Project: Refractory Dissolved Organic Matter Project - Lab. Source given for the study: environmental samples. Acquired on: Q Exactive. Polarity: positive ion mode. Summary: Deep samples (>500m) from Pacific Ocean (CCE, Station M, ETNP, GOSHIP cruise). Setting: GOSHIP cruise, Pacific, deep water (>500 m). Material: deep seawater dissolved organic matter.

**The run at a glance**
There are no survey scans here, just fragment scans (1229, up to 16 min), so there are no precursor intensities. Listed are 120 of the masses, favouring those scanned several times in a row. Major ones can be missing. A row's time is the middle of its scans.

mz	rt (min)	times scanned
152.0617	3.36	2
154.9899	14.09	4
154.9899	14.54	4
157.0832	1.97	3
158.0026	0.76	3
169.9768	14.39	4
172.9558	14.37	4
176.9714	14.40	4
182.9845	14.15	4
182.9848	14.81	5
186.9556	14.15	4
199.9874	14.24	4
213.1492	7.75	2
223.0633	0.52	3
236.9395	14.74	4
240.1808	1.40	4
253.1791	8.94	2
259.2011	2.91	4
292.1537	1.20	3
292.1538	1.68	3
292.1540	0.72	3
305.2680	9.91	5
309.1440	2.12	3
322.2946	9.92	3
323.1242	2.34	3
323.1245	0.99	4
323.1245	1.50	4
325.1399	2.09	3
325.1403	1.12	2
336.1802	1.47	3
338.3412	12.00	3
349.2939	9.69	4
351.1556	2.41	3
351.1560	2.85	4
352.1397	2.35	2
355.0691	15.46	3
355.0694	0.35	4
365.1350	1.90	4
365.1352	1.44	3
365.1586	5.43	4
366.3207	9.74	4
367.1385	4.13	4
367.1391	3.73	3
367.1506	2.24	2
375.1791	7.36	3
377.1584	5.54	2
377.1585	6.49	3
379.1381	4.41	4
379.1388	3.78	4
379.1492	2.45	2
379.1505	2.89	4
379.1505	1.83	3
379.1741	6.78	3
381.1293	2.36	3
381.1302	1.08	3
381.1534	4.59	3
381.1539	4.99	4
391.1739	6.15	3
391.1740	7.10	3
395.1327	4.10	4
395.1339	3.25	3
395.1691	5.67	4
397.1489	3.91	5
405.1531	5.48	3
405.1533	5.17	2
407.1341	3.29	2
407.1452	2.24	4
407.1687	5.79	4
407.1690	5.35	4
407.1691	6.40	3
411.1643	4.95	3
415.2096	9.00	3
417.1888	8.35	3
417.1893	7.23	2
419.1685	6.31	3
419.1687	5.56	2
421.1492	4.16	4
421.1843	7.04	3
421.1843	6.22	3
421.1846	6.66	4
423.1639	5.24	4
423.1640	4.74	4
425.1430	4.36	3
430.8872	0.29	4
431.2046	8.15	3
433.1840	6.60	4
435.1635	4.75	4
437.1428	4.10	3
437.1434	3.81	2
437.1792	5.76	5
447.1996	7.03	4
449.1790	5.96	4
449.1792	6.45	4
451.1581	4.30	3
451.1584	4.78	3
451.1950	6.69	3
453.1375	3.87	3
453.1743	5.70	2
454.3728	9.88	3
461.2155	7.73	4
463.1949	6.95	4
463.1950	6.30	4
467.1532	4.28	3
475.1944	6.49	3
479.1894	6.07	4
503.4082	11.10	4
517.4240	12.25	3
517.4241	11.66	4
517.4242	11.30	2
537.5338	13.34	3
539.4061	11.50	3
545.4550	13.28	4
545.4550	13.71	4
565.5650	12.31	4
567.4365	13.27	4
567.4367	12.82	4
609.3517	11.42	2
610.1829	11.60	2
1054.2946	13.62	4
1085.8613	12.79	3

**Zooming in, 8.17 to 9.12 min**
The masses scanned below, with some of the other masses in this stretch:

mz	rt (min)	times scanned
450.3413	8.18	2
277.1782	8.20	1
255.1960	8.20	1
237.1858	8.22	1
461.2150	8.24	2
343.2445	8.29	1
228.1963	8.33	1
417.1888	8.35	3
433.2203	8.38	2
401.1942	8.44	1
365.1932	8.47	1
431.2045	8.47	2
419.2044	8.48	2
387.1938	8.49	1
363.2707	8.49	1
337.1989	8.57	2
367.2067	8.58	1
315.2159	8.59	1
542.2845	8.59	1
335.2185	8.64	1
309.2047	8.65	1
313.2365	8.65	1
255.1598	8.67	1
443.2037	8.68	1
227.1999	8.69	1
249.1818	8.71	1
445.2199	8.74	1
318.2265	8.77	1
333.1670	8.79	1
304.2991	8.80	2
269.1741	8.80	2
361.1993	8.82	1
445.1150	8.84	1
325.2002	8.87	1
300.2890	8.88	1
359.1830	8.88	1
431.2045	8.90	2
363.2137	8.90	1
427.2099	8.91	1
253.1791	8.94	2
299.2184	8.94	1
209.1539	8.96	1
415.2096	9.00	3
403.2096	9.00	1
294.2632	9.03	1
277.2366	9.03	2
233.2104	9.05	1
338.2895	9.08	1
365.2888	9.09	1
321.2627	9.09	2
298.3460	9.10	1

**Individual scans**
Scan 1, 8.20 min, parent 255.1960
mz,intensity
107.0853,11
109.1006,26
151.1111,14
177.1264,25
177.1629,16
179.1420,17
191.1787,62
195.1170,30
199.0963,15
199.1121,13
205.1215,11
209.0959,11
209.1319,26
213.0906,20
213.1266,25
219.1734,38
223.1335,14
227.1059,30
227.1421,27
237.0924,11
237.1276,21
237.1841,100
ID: Likely formula C15H26O3 ([M+H]+, ion C15H27O3+).
Assigned peaks: m/z 237.1841 C15H25O2+ loss of H2O; m/z 219.1734 C15H23O+ loss of 2 H2O; m/z 191.1787 C14H23+ loss of CH2O2 + H2O; m/z 179.1420 C12H19O+ loss of C3H8O2; m/z 177.1629 C13H21+ loss of C2H6O3; m/z 177.1264 C12H17O+; m/z 151.1111 C10H15O+; m/z 109.1006 C8H13+; m/z 107.0853 C8H11+

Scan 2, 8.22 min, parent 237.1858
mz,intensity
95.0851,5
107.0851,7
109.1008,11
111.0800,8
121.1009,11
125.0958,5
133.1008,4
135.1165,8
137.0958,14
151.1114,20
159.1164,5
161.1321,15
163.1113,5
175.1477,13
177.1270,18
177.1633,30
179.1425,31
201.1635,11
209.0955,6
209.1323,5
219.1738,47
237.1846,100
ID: Comes out with scan 1, and together they fit one molecule, C15H26O3, as [M+H]+ there and [M+H-H2O]+ here. From this scan alone: Losses from the precursor: H2O to 219.1738, 2 H2O to 201.1635, C2H4O2 to 177.1633. By mass alone: 163.1113 C11H15O+, 161.1321 C12H17+, 151.1114 C10H15O+, 137.0958 C9H13O+, 135.1165 C10H15+, 133.1008 C10H13+, 125.0958 C8H13O+, 121.1009 C9H13+, 111.0800 C7H11O+, 109.1008 C8H13+, 107.0851 C8H11+, 95.0851 C7H11+.

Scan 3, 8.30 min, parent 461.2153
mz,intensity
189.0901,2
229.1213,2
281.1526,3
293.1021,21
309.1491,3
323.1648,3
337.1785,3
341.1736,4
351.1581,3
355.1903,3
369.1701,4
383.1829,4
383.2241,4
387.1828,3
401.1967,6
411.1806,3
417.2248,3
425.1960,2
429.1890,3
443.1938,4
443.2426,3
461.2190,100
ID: Losses from the precursor: CH4O to 429.1890, CO2 to 417.2248, C6H12O6 to 281.1526.

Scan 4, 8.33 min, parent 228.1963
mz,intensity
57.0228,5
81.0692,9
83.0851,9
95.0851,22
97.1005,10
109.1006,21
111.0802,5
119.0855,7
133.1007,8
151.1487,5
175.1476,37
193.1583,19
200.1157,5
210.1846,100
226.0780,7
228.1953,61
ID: Losses from the precursor: H2O to 210.1846, H2O + NH3 to 193.1583. By mass alone: 111.0802 C7H11O+, 109.1006 C8H13+, 97.1005 C7H13+, 95.0851 C7H11+, 83.0851 C6H11+, 81.0692 C6H9+.

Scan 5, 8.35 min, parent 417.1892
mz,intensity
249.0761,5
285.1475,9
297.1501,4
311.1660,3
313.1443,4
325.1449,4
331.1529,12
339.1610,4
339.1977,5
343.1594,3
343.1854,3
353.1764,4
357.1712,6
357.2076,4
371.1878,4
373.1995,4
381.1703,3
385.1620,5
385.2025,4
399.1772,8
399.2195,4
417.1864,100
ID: Losses from the precursor: H2O to 399.1772, CH4O to 385.1620, CO2 to 373.1995, C5H8O4 to 285.1475.

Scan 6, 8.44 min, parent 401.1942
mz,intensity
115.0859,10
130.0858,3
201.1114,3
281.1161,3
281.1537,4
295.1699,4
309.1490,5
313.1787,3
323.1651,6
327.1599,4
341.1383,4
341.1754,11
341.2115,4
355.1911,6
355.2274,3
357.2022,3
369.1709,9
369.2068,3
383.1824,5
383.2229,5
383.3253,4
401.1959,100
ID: Losses from the precursor: H2O to 383.1824. By mass alone: 130.0858 C6H12NO2+, 115.0859 C5H11N2O+.

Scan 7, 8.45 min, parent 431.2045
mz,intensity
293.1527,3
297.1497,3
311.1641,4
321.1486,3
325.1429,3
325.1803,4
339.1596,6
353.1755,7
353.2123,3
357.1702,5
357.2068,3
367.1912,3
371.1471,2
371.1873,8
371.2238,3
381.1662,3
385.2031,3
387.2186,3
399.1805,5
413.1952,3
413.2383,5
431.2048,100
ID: The ion is C24H31O7+. A better scan would help confirm this.

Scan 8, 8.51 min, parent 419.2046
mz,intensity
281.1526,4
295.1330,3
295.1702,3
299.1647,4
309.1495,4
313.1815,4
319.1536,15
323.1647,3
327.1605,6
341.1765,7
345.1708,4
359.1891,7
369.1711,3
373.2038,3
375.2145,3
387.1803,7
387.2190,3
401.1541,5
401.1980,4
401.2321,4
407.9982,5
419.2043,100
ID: The ion is C23H31O7+. A better scan would help confirm this.

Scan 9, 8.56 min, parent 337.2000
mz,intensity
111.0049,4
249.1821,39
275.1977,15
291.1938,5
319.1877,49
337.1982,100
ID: Losses from the precursor: H2O to 319.1877, CH2O2 to 291.1938.

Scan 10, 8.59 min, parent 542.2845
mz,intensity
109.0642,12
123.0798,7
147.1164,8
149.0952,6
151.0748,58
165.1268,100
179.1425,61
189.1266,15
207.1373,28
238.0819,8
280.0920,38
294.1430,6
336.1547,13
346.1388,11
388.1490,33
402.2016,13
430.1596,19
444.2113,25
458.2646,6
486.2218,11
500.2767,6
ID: Losses from the precursor: C4H8 to 486.2218. By mass alone: 165.1268 C11H17O+, 151.0748 C9H11O2+, 149.0952 C10H13O+, 147.1164 C11H15+, 123.0798 C8H11O+, 109.0642 C7H9O+. Tentative formulas, best first: C29H40N3O7+, score 0.47.

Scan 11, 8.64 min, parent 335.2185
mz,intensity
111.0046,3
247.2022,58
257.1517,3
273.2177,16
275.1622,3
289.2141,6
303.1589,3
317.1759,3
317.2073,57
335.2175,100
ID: Likely formula C18H32O4 ([M+Na]+, ion C18H32NaO4+).
Assigned peaks: m/z 335.2175 C18H32NaO4+ (precursor); m/z 317.2073 C18H30NaO3+ loss of H2O; m/z 273.2177 C17H30NaO+ loss of CH2O3; m/z 247.2022 C15H28NaO+ loss of C3H4O3; m/z 111.0046 C3H4NaO3+

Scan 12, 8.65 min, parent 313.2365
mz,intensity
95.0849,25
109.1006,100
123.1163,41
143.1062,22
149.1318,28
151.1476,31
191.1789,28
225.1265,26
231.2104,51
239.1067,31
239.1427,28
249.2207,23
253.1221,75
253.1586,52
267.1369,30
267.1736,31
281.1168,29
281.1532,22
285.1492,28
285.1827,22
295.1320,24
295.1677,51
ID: Elutes with scan 11, and together they fit one molecule, C18H32O4, as [M+Na]+ there and [M+H]+ here. The ion is then C18H33O4+.
Assigned peaks: m/z 249.2207 C17H29O+ loss of CH2O2 + H2O; m/z 231.2104 C17H27+; m/z 191.1789 C14H23+; m/z 151.1476 C11H19+; m/z 149.1318 C11H17+; m/z 143.1062 C8H15O2+; m/z 123.1163 C9H15+; m/z 109.1006 C8H13+; m/z 95.0849 C7H11+

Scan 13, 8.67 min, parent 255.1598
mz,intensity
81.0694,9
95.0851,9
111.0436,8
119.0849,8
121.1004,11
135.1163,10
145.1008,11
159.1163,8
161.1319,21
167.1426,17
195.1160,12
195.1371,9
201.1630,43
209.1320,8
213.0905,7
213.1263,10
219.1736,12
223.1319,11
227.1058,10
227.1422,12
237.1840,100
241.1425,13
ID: By mass alone: 167.1426 C11H19O+, 161.1319 C12H17+, 135.1163 C10H15+, 121.1004 C9H13+, 119.0849 C9H11+, 111.0436 C6H7O2+, 95.0851 C7H11+, 81.0694 C6H9+.

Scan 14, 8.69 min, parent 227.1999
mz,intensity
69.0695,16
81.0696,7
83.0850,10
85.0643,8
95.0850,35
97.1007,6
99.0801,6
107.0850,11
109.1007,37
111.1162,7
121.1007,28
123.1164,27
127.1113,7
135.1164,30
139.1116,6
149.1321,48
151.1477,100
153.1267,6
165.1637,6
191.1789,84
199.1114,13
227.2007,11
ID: The ion is C14H27O2+.
Assigned peaks: m/z 227.2007 C14H27O2+ (precursor); m/z 191.1789 C14H23+ loss of 2 H2O; m/z 165.1637 C12H21+ loss of C2H6O2; m/z 153.1267 C10H17O+ loss of C4H10O; m/z 151.1477 C11H19+ loss of C3H8O2; m/z 149.1321 C11H17+; m/z 139.1116 C9H15O+ loss of C5H12O; m/z 127.1113 C8H15O+; m/z 123.1164 C9H15+; m/z 121.1007 C9H13+; m/z 111.1162 C8H15+; m/z 109.1007 C8H13+; m/z 107.0850 C8H11+; m/z 99.0801 C6H11O+; m/z 97.1007 C7H13+; m/z 95.0850 C7H11+; m/z 85.0643 C5H9O+; m/z 83.0850 C6H11+; m/z 81.0696 C6H9+; m/z 69.0695 C5H9+

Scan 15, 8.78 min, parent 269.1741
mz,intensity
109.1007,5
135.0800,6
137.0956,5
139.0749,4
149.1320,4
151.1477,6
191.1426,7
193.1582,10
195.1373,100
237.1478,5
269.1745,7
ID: The ion is C15H25O4+.
Assigned peaks: m/z 269.1745 C15H25O4+ (precursor); m/z 237.1478 C14H21O3+ loss of CH4O; m/z 195.1373 C12H19O2+ loss of C3H6O2; m/z 193.1582 C13H21O+ loss of C2H4O3; m/z 191.1426 C13H19O+ loss of C2H6O3; m/z 151.1477 C11H19+; m/z 149.1320 C11H17+; m/z 139.0749 C8H11O2+; m/z 137.0956 C9H13O+; m/z 135.0800 C9H11O+; m/z 109.1007 C8H13+

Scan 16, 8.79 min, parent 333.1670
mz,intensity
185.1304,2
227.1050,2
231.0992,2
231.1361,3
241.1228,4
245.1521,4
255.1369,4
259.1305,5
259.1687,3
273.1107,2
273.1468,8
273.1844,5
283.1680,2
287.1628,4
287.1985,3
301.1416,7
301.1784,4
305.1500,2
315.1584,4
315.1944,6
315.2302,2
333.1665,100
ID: No confident match or formula.

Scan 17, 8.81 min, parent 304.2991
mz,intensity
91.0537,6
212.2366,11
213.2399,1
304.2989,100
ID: Benzododecinium, CCCCCCCCCCCC[N+](C)(C)Cc1ccccc1 or a close isomer (C21H38N, [M]+).
Assigned peaks: m/z 304.2989 C21H38N+ (precursor); m/z 212.2366 C14H30N+ loss of C7H8; m/z 91.0537 C7H7+

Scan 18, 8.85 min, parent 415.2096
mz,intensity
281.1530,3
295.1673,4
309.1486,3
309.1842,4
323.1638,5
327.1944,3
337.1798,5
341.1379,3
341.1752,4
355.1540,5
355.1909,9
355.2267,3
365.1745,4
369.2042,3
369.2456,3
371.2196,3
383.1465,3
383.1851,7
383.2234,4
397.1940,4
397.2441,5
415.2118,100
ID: Tentative composition C24H31O6+. A better scan would help confirm this.

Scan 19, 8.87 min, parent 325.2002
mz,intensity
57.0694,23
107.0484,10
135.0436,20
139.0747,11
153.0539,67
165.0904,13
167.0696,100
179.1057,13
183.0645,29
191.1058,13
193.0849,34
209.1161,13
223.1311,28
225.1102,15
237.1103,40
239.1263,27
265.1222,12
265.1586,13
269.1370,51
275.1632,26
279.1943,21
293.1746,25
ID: Likely formula C18H28O5 ([M+H]+, ion C18H29O5+).
Assigned peaks: m/z 279.1943 C17H27O3+ loss of CH2O2; m/z 275.1632 C17H23O3+; m/z 269.1370 C14H21O5+ loss of C4H8; m/z 239.1263 C13H19O4+ loss of C5H10O; m/z 237.1103 C13H17O4+ loss of C5H12O; m/z 225.1102 C12H17O4+; m/z 223.1311 C13H19O3+; m/z 209.1161 C12H17O3+; m/z 193.0849 C11H13O3+; m/z 191.1058 C12H15O2+; m/z 183.0645 C9H11O4+; m/z 179.1057 C11H15O2+; m/z 167.0696 C9H11O3+; m/z 165.0904 C10H13O2+; m/z 153.0539 C8H9O3+; m/z 139.0747 C8H11O2+; m/z 135.0436 C8H7O2+; m/z 107.0484 C7H7O+; m/z 57.0694 C4H9+

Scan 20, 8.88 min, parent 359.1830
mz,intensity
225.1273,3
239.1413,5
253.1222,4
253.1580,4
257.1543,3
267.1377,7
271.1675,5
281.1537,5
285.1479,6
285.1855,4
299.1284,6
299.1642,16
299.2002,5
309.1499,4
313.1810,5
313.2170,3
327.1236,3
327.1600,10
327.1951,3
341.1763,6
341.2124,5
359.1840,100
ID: The ion is C21H27O5+.

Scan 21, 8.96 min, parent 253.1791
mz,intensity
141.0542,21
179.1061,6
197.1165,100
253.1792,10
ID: Likely formula C15H24O3 ([M+H]+, ion C15H25O3+).
Assigned peaks: m/z 253.1792 C15H25O3+ (precursor); m/z 197.1165 C11H17O3+ loss of C4H8; m/z 179.1061 C11H15O2+ loss of C4H10O; m/z 141.0542 C7H9O3+

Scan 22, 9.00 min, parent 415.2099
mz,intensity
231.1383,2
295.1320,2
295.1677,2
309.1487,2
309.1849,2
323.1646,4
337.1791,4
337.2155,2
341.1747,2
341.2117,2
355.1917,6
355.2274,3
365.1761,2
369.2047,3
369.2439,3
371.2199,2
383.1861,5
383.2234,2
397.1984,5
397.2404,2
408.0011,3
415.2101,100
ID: Losses from the precursor: H2O to 397.1984, CO2 to 371.2199, CH2O2 to 369.2047.

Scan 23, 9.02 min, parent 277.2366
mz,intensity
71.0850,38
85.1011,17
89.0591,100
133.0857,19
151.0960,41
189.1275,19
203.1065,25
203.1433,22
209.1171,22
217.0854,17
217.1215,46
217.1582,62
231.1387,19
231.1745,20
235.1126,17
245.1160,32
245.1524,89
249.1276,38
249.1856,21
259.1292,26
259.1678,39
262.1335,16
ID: The ion is C15H33O4+. A better scan would help confirm this.

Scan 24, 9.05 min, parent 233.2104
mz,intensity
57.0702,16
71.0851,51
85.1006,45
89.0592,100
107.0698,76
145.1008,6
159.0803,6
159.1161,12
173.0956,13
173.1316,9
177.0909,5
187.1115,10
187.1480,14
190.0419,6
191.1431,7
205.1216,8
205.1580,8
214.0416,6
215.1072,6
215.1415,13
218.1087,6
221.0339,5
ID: Likely formula C13H28O3 ([M+H]+, ion C13H29O3+).
Assigned peaks: m/z 107.0698 C4H11O3+; m/z 85.1006 C6H13+; m/z 71.0851 C5H11+; m/z 57.0702 C4H9+
Chance of each structure for C13H28O3 [M+H]+: 2-(2-nonoxyethoxy)ethanol, CCCCCCCCCOCCOCCO: 33%; 2-[2-(7-methyloctoxy)ethoxy]ethanol, CC(C)CCCCCCOCCOCCO: 3%; other: 64%

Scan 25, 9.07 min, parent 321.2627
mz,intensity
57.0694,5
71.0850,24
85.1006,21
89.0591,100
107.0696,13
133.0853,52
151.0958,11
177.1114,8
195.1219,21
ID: Likely formula C17H36O5 ([M+H]+, ion C17H37O5+). Class: Organooxygen compounds.
Assigned peaks: m/z 195.1219 C8H19O5+; m/z 151.0958 C6H15O4+; m/z 107.0696 C4H11O3+; m/z 85.1006 C6H13+; m/z 71.0850 C5H11+; m/z 57.0694 C4H9+
Chance of each structure for C17H36O5 [M+H]+: 2-[2-[2-(2-nonoxyethoxy)ethoxy]ethoxy]ethanol, CCCCCCCCCOCCOCCOCCOCCO: 49%; 2-[2-[2-[2-(7-methyloctoxy)ethoxy]ethoxy]ethoxy]ethanol, CC(C)CCCCCCOCCOCCOCCOCCO: 4%; 2-[2-[2-[2-(2-methyloctoxy)ethoxy]ethoxy]ethoxy]ethanol, CCCCCCC(C)COCCOCCOCCOCCO: 4%; 2-[2-[2-[2-(3-methyloctoxy)ethoxy]ethoxy]ethoxy]ethanol, CCCCCC(C)CCOCCOCCOCCOCCO: 4%; 2-[2-[2-[2-(6-methyloctoxy)ethoxy]ethoxy]ethoxy]ethanol, CCC(C)CCCCCOCCOCCOCCOCCO: 3%; other: 36%

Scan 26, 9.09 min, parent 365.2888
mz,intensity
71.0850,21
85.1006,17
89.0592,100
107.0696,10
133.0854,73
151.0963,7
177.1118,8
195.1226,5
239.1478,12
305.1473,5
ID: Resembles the [M+H]+ spectrum of Laureth-5 (CCCCCCCCCCCCOCCOCCOCCOCCOCCO, m/z 407.3367); the precursor differs by -C3H6. So [M+H]+ of C19H40O6. The scaffold is a hypothesis.
Assigned peaks: m/z 239.1478 C10H23O6+; m/z 195.1226 C8H19O5+; m/z 177.1118 C8H17O4+; m/z 151.0963 C6H15O4+; m/z 133.0854 C6H13O3+; m/z 89.0592 C4H9O2+; m/z 85.1006 C6H13+; m/z 71.0850 C5H11+

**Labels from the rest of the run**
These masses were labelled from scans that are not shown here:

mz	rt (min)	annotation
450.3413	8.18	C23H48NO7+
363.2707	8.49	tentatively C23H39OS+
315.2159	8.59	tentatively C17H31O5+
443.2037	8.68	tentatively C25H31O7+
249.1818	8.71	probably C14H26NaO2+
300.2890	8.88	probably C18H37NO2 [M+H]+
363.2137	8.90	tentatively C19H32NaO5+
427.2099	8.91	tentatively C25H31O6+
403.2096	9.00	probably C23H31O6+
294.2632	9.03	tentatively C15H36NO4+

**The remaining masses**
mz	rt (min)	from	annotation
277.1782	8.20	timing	probably [M+Na]+ of the molecule that gives 255.1960 (C15H26O3)
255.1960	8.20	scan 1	probably C15H26O3 [M+H]+
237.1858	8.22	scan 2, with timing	probably [M+H-H2O]+ of the molecule that gives 255.1960 (C15H26O3)
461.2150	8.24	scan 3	not assigned
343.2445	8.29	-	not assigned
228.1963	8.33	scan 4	not assigned
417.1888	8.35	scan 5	not assigned
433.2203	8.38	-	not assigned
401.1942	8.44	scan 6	not assigned
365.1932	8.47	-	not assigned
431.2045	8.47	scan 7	probably C24H31O7+
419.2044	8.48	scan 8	probably C23H31O7+
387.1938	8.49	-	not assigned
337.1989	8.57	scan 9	not assigned
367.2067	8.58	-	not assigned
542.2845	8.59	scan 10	not assigned
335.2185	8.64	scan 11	probably C18H32O4 [M+Na]+
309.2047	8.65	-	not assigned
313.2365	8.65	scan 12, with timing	probably [M+H]+ of the molecule that gives 335.2185 (C18H32O4)
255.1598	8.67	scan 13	not assigned
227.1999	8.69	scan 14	C14H27O2+
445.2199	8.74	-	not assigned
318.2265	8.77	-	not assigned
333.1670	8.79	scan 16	not assigned
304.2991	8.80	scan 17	Benzododecinium or an isomer, C21H38N [M]+, usually a lab contaminant
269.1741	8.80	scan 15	C15H25O4+
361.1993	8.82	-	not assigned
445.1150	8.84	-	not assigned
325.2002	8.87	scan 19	probably C18H28O5 [M+H]+
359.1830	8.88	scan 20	probably C21H27O5+
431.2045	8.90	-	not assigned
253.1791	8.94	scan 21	probably C15H24O3 [M+H]+
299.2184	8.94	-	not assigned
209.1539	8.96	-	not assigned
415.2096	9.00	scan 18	tentatively C24H31O6+
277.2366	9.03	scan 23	probably C15H33O4+
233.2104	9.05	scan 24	probably C13H28O3 [M+H]+
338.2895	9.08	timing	probably [M+NH4]+ of the molecule that gives 321.2627 (C17H36O5)
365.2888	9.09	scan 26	probably C19H40O6 [M+H]+
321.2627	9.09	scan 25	probably C17H36O5 [M+H]+
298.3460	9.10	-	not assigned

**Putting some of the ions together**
- At 8.20 min, 3 masses probably come from one molecule, C15H26O3: 255.1960 [M+H]+, 277.1782 [M+Na]+ and 237.1858 [M+H-H2O]+.
- At 8.64 min, 2 masses probably come from one molecule, C18H32O4: 335.2185 [M+Na]+ and 313.2365 [M+H]+.
- At 9.09 min, 2 masses probably come from one molecule, C17H36O5: 321.2627 [M+H]+ and 338.2895 [M+NH4]+.